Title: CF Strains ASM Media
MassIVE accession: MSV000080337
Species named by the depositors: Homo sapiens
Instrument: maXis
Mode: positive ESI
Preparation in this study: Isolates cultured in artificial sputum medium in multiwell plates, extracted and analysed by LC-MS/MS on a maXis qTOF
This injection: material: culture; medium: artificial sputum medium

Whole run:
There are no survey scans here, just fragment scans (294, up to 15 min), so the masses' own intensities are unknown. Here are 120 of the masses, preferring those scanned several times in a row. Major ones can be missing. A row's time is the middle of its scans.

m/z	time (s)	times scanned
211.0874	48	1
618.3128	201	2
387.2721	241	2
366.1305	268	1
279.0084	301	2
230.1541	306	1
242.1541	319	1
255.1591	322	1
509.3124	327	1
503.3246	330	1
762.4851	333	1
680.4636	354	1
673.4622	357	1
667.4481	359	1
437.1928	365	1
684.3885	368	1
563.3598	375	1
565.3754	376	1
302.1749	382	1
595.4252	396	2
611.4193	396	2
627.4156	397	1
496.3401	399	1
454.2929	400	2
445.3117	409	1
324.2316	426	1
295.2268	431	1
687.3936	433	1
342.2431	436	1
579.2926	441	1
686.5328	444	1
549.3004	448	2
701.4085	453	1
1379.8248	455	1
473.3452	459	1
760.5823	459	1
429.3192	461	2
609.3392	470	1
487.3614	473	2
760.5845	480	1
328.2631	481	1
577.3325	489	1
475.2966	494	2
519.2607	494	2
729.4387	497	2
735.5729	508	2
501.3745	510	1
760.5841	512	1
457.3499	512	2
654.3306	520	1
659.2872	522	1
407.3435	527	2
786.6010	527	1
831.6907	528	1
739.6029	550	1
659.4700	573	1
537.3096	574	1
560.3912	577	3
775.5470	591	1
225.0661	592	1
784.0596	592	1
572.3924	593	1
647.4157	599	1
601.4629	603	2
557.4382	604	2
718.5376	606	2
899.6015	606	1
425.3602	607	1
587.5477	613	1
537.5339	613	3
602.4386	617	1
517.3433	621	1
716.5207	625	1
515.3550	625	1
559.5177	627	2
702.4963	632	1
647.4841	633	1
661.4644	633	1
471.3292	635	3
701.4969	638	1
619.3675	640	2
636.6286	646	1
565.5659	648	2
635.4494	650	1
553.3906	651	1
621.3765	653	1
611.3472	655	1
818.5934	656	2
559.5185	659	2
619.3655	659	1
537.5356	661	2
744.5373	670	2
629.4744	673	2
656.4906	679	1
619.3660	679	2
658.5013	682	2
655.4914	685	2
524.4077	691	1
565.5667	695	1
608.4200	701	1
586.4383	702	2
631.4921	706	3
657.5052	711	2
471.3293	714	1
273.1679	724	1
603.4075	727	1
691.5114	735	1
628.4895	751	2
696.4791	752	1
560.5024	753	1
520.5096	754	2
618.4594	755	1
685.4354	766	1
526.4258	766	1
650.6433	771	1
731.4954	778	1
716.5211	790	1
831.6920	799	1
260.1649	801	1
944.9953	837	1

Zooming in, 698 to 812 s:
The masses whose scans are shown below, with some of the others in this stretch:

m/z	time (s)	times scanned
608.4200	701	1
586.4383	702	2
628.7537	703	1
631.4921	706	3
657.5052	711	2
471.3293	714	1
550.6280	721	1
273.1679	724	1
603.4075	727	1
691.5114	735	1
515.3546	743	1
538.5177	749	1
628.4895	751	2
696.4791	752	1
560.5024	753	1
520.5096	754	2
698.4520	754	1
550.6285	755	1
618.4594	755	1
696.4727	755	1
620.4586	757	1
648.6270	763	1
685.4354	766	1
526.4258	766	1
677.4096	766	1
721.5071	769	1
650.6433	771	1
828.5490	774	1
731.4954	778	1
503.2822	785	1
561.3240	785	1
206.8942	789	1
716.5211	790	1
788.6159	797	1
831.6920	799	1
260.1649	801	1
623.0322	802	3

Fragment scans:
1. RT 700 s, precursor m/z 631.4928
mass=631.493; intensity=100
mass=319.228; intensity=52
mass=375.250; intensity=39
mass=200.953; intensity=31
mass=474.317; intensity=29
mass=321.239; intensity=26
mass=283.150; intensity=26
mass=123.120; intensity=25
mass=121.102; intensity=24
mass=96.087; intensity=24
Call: Best ion formula, uncertain: C37H68NaO6+. This scan alone may not settle the call.

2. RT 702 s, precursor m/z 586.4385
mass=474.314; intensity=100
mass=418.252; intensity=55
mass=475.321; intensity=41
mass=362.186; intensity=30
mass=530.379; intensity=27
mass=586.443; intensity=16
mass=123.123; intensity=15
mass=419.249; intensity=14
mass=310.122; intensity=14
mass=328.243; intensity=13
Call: Ion C36H61NO3P+, likely [M+H]+ of C36H60NO3P; structure open. This scan alone may not settle the call.
Assigned peaks: 362.186: C20H29NO3P+; 418.252: C24H37NO3P+; 474.314: C28H45NO3P+; 530.379: C32H53NO3P+; 586.443: precursor
Structure candidates for C36H60NO3P [M+H]+, most likely first: CCCCN(CCCC)P(=O)(Oc1ccc(C(C)(C)C)cc1C(C)(C)C)Oc1ccc(C(C)(C)C)cc1C(C)(C)C (in silico): 0.09; CC(C)(C)c1cc(C(C)(C)C)c(OP(N)(=O)Oc2c(C(C)(C)C)cc(C(C)(C)C)cc2C(C)(C)C)c(C(C)(C)C)c1 (in silico): 0.03; not listed: 0.88

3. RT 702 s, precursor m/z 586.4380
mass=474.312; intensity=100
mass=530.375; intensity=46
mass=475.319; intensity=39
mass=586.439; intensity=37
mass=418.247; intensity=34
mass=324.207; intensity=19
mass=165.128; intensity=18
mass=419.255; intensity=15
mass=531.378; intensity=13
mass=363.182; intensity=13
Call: Ion C36H61NO3P+, likely [M+H]+ of C36H60NO3P; structure open. This scan alone may not settle the call.
Assigned peaks: 474.312: C28H45NO3P+; 530.375: C32H53NO3P+; 586.439: precursor
Structure candidates for C36H60NO3P [M+H]+, most likely first: CCCCN(CCCC)P(=O)(Oc1ccc(C(C)(C)C)cc1C(C)(C)C)Oc1ccc(C(C)(C)C)cc1C(C)(C)C (in silico): 0.09; CC(C)(C)c1cc(C(C)(C)C)c(OP(N)(=O)Oc2c(C(C)(C)C)cc(C(C)(C)C)cc2C(C)(C)C)c(C(C)(C)C)c1 (in silico): 0.03; not listed: 0.88

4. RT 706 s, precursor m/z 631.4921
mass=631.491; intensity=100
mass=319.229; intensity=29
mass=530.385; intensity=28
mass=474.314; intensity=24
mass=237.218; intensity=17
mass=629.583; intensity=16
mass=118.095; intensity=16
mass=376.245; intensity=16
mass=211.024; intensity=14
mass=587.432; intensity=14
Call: Best ion formula, uncertain: C37H68NaO6+. This scan alone may not settle the call.

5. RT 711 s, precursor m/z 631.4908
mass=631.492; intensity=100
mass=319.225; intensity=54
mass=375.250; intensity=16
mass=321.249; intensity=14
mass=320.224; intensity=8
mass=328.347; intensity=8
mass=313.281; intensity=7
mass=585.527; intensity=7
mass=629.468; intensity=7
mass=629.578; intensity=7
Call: Best ion formula, uncertain: C37H68NaO6+. This scan alone may not settle the call.

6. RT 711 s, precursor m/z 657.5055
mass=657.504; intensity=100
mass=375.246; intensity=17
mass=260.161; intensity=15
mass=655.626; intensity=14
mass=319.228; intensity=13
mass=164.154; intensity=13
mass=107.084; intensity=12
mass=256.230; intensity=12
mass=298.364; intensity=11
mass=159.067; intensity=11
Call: Best ion formula, uncertain: C39H70NaO6+. This spectrum alone may not be enough to confirm it.

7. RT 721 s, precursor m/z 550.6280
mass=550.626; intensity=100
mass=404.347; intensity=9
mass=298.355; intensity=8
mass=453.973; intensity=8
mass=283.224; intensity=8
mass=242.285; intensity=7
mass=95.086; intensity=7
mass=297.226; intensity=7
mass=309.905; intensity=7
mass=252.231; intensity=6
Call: Best ion formula, uncertain: C38H80N+.

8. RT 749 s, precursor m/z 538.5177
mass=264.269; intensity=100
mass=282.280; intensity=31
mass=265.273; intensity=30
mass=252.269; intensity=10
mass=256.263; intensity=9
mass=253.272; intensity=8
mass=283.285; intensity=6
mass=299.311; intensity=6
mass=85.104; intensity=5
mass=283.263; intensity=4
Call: [M+H]+ of Cer 18:1;O2/16:0, C34H67NO3 (rule-based lipid annotation).
Assigned peaks: 252.269: C17H34N+; 256.263: C16H34NO+; 264.269: C18H34N+; 282.280: C18H36NO+; 283.263: C18H35O2+

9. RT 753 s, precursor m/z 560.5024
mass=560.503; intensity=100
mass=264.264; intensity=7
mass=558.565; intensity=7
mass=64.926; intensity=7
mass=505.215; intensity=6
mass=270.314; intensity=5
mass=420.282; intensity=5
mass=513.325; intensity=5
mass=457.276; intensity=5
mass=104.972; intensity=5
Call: Elutes with scan 8, and the two masses fit one molecule, C34H67NO3, as [M+H]+ there and [M+Na]+ here. So this ion is probably C34H67NNaO3+.

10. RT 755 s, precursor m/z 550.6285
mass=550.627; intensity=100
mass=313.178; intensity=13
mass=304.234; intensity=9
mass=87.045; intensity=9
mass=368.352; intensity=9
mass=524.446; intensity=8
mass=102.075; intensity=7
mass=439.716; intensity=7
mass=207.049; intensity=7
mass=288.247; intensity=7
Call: Best ion formula, uncertain: C38H80N+.

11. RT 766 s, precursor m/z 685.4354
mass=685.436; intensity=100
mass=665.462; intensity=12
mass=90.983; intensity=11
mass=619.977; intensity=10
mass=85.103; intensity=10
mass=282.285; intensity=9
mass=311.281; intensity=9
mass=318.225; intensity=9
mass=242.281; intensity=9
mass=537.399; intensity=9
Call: Composition C42H63NaO4P+; not identified further. Another ion of the same compound would help confirm this.

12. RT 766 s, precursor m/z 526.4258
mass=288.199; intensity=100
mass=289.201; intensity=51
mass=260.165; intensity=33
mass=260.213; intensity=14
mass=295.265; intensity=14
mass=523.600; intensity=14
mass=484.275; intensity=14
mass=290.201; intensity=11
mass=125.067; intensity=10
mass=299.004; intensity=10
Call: Best ion formula, uncertain: C34H56NO3+.

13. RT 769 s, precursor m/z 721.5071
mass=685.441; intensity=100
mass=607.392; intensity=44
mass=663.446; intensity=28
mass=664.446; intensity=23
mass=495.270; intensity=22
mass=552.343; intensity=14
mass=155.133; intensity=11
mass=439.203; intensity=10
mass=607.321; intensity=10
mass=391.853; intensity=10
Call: Best ion formula, uncertain: C44H70N2O4P+. Another ion of the same compound would help confirm this.
Assigned peaks: 439.203: C26H32O4P+; 495.270: C30H40O4P+; 607.392: C38H56O4P+; 664.446: C41H63NO4P+

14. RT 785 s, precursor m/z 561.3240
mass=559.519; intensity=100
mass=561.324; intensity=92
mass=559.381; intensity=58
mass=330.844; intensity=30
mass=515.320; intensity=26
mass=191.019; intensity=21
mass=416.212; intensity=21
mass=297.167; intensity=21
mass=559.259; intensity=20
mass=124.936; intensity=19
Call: Precursor loses CH2O2 to 515.320.

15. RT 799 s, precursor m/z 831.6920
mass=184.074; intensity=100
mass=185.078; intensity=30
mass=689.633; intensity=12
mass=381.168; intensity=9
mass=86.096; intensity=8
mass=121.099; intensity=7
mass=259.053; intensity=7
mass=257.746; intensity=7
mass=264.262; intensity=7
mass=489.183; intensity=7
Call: Ion C47H96N2O7P+, likely [M+NH4]+ of C47H92NO7P; structure open.
Assigned peaks: 86.096: C5H12N+; 184.074: C5H15NO4P+

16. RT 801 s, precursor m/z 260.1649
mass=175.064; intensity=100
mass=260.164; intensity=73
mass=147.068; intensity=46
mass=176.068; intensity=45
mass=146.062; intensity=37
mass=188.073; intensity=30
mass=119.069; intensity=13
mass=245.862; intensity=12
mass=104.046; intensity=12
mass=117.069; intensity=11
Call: Ion C16H22NO2+, likely [M+H]+ of C16H21NO2; structure open.

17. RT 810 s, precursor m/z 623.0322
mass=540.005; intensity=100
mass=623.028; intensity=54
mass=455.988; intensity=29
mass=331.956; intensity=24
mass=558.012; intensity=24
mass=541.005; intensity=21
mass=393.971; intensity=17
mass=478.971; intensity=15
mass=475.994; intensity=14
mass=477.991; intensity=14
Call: No confident match or formula.

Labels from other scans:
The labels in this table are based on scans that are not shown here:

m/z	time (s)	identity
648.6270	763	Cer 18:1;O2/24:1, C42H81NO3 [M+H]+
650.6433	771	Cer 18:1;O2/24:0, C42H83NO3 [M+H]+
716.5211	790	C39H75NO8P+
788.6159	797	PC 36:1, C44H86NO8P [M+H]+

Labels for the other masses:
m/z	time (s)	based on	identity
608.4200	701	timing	probably [M+Na]+ of the molecule that gives 586.4383 (C36H60NO3P)
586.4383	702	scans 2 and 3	probably C36H60NO3P [M+H]+
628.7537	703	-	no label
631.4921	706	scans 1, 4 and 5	tentatively C37H68NaO6+
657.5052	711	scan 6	tentatively C39H70NaO6+
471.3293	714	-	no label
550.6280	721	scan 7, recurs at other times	tentatively C38H80N+ (perhaps background, or a peak's tail)
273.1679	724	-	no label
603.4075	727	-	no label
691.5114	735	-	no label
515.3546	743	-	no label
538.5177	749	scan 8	Cer 18:1;O2/16:0, C34H67NO3 [M+H]+
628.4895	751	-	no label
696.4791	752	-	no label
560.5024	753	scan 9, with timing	probably [M+Na]+ of the molecule that gives 538.5177 (Cer 18:1;O2/16:0)
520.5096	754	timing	probably [M+H-H2O]+ of the molecule that gives 538.5177 (Cer 18:1;O2/16:0)
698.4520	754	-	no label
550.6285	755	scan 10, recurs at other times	tentatively C38H80N+ (perhaps background, or a peak's tail)
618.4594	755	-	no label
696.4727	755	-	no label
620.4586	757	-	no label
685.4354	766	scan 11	probably C42H63NaO4P+
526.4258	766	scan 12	tentatively C34H56NO3+
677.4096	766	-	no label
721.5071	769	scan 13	tentatively C44H70N2O4P+
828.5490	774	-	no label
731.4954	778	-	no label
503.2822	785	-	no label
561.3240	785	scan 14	no label
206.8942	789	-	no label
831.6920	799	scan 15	probably C47H92NO7P [M+NH4]+
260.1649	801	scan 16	probably C16H21NO2 [M+H]+
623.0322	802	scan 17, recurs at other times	no label (perhaps background, or a peak's tail)

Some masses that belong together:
- At 702 s, 2 masses probably come from one molecule, C36H60NO3P: 586.4383 [M+H]+ and 608.4200 [M+Na]+.
- At 749 s, 3 masses probably come from one molecule, Cer 18:1;O2/16:0 (C34H67NO3): 538.5177 [M+H]+, 560.5024 [M+Na]+ and 520.5096 [M+H-H2O]+.